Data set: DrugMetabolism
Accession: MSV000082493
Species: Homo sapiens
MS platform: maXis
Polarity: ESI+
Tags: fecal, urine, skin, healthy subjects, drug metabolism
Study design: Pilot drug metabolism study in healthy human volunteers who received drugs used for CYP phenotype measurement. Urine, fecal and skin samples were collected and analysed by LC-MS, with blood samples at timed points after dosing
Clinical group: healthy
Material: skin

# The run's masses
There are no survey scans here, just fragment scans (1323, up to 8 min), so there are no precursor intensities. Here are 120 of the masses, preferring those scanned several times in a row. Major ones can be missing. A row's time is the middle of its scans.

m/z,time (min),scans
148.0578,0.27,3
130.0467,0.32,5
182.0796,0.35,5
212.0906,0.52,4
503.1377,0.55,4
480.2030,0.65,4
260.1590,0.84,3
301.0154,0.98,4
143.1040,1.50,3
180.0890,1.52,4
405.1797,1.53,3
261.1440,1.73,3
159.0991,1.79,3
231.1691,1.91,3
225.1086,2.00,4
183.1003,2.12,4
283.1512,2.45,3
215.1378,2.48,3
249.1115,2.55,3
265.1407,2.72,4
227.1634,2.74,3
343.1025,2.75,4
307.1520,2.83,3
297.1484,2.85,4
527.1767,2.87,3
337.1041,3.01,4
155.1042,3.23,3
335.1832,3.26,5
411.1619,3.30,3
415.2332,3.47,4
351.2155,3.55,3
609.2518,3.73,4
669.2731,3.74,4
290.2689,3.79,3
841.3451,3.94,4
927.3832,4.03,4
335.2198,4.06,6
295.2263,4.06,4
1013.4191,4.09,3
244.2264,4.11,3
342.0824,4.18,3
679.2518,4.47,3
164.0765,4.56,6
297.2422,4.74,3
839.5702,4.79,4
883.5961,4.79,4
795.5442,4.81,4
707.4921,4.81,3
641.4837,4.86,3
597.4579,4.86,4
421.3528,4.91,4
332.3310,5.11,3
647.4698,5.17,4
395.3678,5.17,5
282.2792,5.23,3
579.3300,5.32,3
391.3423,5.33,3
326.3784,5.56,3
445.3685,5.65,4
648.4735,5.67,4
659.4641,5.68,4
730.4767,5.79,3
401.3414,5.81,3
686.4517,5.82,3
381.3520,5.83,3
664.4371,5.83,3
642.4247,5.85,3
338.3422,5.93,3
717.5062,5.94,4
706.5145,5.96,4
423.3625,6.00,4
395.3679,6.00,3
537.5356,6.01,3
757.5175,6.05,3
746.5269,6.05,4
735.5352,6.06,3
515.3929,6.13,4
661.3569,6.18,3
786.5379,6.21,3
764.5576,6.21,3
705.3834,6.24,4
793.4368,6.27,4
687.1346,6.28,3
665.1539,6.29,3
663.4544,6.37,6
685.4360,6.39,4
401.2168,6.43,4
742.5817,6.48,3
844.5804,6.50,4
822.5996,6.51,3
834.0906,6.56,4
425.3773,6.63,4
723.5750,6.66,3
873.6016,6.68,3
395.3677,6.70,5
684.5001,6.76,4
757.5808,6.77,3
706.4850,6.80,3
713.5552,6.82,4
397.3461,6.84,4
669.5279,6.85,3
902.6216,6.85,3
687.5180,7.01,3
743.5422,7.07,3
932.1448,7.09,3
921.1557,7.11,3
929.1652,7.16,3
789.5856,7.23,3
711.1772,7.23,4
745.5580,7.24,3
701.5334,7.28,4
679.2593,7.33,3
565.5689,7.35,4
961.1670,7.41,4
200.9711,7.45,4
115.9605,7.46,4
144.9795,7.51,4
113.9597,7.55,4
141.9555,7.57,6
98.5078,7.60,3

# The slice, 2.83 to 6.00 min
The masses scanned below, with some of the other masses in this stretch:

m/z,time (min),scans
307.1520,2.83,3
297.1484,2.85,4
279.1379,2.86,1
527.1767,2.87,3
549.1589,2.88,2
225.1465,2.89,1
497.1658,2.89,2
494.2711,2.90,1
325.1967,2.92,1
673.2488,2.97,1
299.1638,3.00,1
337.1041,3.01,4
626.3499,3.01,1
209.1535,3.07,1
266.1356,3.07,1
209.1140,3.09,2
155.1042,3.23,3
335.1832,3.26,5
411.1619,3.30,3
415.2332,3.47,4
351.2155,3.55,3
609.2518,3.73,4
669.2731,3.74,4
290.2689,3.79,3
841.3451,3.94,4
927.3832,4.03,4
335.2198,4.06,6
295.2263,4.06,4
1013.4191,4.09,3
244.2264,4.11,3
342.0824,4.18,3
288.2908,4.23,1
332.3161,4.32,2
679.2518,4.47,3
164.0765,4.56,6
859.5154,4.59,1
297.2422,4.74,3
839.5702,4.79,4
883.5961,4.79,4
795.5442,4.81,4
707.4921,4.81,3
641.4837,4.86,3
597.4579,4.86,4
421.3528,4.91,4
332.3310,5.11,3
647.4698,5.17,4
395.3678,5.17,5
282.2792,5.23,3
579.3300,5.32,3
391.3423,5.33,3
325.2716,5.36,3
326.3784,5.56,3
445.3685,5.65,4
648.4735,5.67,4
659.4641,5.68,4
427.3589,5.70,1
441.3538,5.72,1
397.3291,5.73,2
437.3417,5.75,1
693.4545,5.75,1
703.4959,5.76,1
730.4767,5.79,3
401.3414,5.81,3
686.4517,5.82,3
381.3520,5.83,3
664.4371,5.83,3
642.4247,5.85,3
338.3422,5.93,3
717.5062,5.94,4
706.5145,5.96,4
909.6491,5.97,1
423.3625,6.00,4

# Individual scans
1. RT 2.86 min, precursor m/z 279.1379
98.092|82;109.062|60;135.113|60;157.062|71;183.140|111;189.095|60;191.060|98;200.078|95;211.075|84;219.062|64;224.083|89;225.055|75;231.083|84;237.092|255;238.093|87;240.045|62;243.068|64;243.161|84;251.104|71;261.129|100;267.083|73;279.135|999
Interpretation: Ion formula probably C19H19O2+.

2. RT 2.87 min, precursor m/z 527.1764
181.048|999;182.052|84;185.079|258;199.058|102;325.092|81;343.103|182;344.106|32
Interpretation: Tentatively COc1cc(C(=O)OCC2OC(Oc3cc(OC)c(OC)c(OC)c3)C(O)C(O)C2O)cc(OC)c1O or a related isomer (C24H30O13, [M+H]+). Estimated probability 0.53.
Peak formulas, by exact mass:
181.048 C9H9O4+
185.079 C9H13O4+
199.058 C9H11O5+
325.092 C15H17O8+
343.103 C15H19O9+
Candidates for C24H30O13 [M+H]+, with the chance of each:
COc1cc(C(=O)OCC2OC(Oc3cc(OC)c(OC)c(OC)c3)C(O)C(O)C2O)cc(OC)c1O: 0.12
COc1cc(OC)c(OC2OC(COC(=O)c3cc(OC)c(O)c(OC)c3)C(O)C(O)C2O)c(OC)c1 (in silico): 0.04
none of these: 0.84

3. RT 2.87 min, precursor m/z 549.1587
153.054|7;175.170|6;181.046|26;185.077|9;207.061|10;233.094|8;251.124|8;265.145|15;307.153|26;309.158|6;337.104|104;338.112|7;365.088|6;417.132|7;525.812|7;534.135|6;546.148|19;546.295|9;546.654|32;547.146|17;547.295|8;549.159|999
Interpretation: Appears at about the same time as scan 2, and together they fit one molecule, C24H30O13, as [M+H]+ there and [M+Na]+ here. The ion is then C24H30NaO13+.
Peak formulas, by exact mass:
153.054 C8H9O3+
175.170 C10H23O2+
181.046 C7H10NaO4+
185.077 C7H14NaO4+
207.061 C9H12NaO4+
265.145 C15H21O4+
337.104 C18H18NaO5+
365.088 C17H17O9+
549.159 C24H30NaO13+ (precursor)

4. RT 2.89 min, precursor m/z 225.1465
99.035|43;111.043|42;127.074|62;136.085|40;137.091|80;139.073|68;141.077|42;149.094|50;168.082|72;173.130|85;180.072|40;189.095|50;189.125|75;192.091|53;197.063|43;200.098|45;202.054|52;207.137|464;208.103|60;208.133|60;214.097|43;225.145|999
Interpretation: C13H21O3+; most likely C13H20O3 as [M+H]+. No structure assigned. This scan alone may not settle the call. Estimated probability 0.76.
Peak formulas, by exact mass:
111.043 C6H7O2+
127.074 C7H11O2+
149.094 C10H13O+
189.125 C13H17O+
207.137 C13H19O2+
225.145 C13H21O3+ (precursor)
Candidates for C13H20O3 [M+H]+, with the chance of each:
Annuionone A, CC(=O)CCC1C2(C)COC1(C)CC(=O)C2: 0.06
CC1OC2(CCC3CCC(=O)C32C)OC1C: 0.06
none of these: 0.88

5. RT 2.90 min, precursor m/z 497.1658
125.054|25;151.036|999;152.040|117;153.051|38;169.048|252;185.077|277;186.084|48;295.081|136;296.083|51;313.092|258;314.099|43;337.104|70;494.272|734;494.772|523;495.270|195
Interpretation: Ion formula probably C23H29O12+. Much of the strong signal is not assigned to this ion.

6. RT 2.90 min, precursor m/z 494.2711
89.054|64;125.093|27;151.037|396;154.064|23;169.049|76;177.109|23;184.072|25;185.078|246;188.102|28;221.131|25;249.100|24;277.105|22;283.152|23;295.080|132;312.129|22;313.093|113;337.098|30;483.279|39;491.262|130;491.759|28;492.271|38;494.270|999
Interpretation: Ion formula probably C26H40NO8+. This ion alone may not settle the call. Estimated probability 0.71.
Peak formulas, by exact mass:
151.037 C8H7O3+
154.064 C11H8N+
169.049 C8H9O4+
221.131 C17H17+
277.105 C15H17O5+
283.152 C15H23O5+
295.080 C14H15O7+
313.093 C14H17O8+
494.270 C26H40NO8+ (precursor)

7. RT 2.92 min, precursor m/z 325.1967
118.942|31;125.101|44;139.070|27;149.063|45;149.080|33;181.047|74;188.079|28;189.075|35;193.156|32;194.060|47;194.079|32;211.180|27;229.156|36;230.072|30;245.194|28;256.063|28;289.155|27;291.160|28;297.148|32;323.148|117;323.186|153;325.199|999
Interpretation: Ion formula probably C16H30NaO5+. This scan alone may not settle the call.

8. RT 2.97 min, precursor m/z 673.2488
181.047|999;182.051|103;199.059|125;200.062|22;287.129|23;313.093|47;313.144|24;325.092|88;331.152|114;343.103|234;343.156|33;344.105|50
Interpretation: Ion formula probably C34H41O14+. Estimated probability 0.88.
Peak formulas, by exact mass:
181.047 C9H9O4+
199.059 C9H11O5+
313.093 C14H17O8+
325.092 C15H17O8+
331.152 C19H23O5+
343.103 C15H19O9+

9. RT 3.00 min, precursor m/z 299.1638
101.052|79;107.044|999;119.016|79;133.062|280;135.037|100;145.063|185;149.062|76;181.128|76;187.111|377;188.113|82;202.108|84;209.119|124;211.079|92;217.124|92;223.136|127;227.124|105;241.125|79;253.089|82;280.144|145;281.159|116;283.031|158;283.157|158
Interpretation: Ion formula C19H23O3+; adduct and structure open. Much of the strong signal is not assigned to this ion.

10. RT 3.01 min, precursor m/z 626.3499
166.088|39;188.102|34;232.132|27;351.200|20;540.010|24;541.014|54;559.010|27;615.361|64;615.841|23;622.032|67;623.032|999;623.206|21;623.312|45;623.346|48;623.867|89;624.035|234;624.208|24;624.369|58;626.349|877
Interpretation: Ion formula probably C32H52NO11+. This scan alone may not settle the call.

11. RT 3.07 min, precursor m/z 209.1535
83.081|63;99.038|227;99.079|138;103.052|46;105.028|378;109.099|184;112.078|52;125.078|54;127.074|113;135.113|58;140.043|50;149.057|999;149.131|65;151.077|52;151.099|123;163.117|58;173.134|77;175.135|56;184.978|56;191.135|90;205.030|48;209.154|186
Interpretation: Ion formula C13H21O2+; adduct and structure open. This scan alone may not settle the call. Much of the strong signal is not assigned to this ion.

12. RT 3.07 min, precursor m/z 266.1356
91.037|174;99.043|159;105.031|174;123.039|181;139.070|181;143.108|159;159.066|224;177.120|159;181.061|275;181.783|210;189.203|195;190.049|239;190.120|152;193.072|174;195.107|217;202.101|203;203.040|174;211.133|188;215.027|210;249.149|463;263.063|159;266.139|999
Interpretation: Ion formula probably C12H21NNaO4+. This ion alone may not settle the call.

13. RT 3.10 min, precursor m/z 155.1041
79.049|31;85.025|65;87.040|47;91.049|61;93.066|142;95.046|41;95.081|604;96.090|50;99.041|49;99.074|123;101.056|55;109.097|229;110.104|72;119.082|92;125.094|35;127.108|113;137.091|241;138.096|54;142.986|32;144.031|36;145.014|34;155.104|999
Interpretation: Losses from the precursor: CO to 127.108, 2 H2O to 119.082, CH2O2 to 109.097.

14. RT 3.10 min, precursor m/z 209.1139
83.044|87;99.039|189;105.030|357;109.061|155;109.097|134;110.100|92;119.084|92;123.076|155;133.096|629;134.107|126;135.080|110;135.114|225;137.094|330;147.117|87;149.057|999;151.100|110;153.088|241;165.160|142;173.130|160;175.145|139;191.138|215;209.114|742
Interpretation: Ion formula probably C10H18NaO3+. This scan alone may not settle the call. Estimated probability 0.78.
Peak formulas, by exact mass:
105.030 C5H6NaO+
109.061 C5H10NaO+
135.080 C9H11O+
137.094 C7H14NaO+
149.057 C7H10NaO2+
153.088 C7H14NaO2+
209.114 C10H18NaO3+ (precursor)

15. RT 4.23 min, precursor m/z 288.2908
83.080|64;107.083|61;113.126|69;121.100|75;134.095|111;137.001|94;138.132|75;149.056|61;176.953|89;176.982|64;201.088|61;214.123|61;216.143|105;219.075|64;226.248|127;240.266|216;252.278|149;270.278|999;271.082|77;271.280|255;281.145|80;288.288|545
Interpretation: C17H38NO2+; most likely C17H37NO2 as [M+H]+. No structure assigned. Estimated probability 0.74.
Peak formulas, by exact mass:
121.100 C9H13+
240.266 C16H34N+
270.278 C17H36NO+
288.288 C17H38NO2+ (precursor)

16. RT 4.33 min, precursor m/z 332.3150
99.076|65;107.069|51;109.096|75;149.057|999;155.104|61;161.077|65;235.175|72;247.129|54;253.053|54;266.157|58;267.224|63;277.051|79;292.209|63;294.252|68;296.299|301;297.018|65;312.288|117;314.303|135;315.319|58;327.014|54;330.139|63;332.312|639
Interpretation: Ion formula probably C19H42NO3+.

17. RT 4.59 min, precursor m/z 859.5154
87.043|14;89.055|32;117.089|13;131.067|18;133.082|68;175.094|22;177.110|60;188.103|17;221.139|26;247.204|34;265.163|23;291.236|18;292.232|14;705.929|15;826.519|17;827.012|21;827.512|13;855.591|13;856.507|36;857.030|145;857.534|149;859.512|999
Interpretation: By mass alone: 87.043 C4H7O2+.

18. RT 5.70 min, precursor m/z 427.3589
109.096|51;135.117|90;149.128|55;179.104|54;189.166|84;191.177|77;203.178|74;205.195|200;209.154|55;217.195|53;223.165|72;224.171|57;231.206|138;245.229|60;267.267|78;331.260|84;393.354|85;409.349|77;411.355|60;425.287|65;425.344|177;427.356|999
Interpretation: Ion formula C29H47O2+; adduct and structure open. This scan alone may not settle the call.

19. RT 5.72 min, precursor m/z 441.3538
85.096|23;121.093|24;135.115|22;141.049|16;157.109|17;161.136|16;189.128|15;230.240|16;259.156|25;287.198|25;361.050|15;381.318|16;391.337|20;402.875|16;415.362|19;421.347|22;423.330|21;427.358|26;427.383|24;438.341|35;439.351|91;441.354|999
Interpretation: Losses from the precursor: HF to 421.347.

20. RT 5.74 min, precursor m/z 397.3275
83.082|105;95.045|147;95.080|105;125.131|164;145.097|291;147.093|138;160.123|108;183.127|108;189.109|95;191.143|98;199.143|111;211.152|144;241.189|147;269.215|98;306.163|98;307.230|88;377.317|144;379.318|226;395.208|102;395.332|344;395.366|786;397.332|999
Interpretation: Losses from the precursor: H2O to 379.318, HF to 377.317. By mass alone: 125.131 C9H17+.

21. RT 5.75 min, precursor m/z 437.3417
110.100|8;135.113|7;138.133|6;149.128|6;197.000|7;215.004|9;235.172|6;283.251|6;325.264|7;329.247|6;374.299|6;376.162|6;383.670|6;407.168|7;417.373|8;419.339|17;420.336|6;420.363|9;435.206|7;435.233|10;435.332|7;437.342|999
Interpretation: Ion formula probably C30H45O2+. This scan alone may not settle the call.

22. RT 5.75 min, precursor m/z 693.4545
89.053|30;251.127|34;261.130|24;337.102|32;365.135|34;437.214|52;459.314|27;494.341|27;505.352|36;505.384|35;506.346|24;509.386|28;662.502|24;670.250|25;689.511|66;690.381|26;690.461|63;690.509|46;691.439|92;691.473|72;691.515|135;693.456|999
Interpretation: Ion formula C37H66NaO10+; adduct and structure open. This ion alone may not settle the call.

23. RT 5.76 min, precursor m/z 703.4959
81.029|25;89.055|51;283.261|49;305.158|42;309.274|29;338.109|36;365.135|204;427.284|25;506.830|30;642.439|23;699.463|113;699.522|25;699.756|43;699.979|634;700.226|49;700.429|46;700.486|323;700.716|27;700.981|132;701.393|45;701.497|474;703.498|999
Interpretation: Ion formula C36H72NaO11+; adduct and structure open. This ion alone may not settle the call. Much of the strong signal is not assigned to this ion.

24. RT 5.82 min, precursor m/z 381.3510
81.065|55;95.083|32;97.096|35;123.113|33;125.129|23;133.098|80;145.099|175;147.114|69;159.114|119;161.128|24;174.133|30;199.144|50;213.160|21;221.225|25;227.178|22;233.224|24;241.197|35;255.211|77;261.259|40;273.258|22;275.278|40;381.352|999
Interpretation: Ion formula probably C28H45+. This scan alone may not settle the call.

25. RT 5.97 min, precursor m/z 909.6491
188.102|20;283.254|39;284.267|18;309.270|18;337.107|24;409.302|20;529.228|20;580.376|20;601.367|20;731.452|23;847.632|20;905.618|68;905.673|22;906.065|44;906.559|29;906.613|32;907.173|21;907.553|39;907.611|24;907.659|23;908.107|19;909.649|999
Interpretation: Ion formula probably C46H94NaO15+. This ion alone may not settle the call.

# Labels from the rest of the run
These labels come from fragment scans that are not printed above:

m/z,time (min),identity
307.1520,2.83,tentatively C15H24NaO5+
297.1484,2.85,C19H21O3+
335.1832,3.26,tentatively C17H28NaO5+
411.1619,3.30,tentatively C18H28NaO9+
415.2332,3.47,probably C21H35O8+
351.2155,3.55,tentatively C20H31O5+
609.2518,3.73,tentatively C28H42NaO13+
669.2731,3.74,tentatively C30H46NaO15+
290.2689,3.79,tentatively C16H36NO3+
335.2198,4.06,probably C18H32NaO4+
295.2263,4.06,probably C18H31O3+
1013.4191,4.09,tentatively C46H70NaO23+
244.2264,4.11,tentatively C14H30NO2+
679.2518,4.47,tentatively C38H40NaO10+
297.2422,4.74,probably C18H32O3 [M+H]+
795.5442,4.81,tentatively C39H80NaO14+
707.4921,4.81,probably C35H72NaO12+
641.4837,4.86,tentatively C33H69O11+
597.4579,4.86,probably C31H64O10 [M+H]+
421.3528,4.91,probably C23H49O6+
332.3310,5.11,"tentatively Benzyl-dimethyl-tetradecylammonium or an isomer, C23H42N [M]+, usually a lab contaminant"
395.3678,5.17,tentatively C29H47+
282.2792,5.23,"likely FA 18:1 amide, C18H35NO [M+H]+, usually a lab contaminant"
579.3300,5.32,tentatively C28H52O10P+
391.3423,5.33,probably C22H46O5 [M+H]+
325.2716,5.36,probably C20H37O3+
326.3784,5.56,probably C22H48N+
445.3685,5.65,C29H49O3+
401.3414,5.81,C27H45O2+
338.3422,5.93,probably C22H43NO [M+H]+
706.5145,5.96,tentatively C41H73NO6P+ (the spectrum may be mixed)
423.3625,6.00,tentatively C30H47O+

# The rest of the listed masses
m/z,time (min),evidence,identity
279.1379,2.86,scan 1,tentatively C19H19O2+
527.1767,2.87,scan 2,"tentatively COc1cc(C(=O)OCC2OC(Oc3cc(OC)c(OC)c(OC)c3)C(O)C(O)C2O)cc(OC)c1O or an isomer, C24H30O13 [M+H]+"
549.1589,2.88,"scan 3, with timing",probably [M+Na]+ of the molecule that gives 527.1767 (C24H30O13)
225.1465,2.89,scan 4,probably C13H20O3 [M+H]+
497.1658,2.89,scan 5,tentatively C23H29O12+ (the spectrum may be mixed)
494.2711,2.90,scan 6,tentatively C26H40NO8+
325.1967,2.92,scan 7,tentatively C16H30NaO5+
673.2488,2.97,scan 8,tentatively C34H41O14+
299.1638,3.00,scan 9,probably C19H23O3+ (the spectrum may be mixed)
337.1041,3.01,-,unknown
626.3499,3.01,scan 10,"tentatively C32H52NO11+, in a PEG-type series, so probably a contaminant"
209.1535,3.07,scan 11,probably C13H21O2+ (the spectrum may be mixed)
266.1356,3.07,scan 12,tentatively C12H21NNaO4+
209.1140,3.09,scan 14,tentatively C10H18NaO3+
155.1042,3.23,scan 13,unknown
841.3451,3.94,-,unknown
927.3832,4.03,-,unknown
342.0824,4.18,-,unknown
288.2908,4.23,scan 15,probably C17H37NO2 [M+H]+
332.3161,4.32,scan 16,tentatively C19H42NO3+
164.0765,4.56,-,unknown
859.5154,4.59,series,"probably a PEG-type polymer or detergent, one of a series 44.026 Da apart in neutral mass"
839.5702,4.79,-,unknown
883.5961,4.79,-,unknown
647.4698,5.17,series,"probably a PEG-type polymer or detergent, one of a series 44.026 Da apart in neutral mass"
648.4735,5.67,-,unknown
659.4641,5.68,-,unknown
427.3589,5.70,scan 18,probably C29H47O2+
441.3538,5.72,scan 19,unknown
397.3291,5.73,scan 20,unknown
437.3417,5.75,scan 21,tentatively C30H45O2+
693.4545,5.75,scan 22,probably C37H66NaO10+
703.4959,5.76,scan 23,probably C36H72NaO11+ (the spectrum may be mixed)
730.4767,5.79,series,"probably a PEG-type polymer or detergent, one of a series 44.026 Da apart in neutral mass"
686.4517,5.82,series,"probably a PEG-type polymer or detergent, one of a series 44.026 Da apart in neutral mass"
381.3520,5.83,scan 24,tentatively C28H45+
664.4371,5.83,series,"probably a PEG-type polymer or detergent, one of a series 44.026 Da apart in neutral mass"
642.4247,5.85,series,"probably a PEG-type polymer or detergent, one of a series 44.026 Da apart in neutral mass"
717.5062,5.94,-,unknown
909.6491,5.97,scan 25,tentatively C46H94NaO15+

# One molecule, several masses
- At 2.87 min, 2 masses probably come from one molecule, tentatively COc1cc(C(=O)OCC2OC(Oc3cc(OC)c(OC)c(OC)c3)C(O)C(O)C2O)cc(OC)c1O or an isomer (C24H30O13): 527.1767 [M+H]+ and 549.1589 [M+Na]+.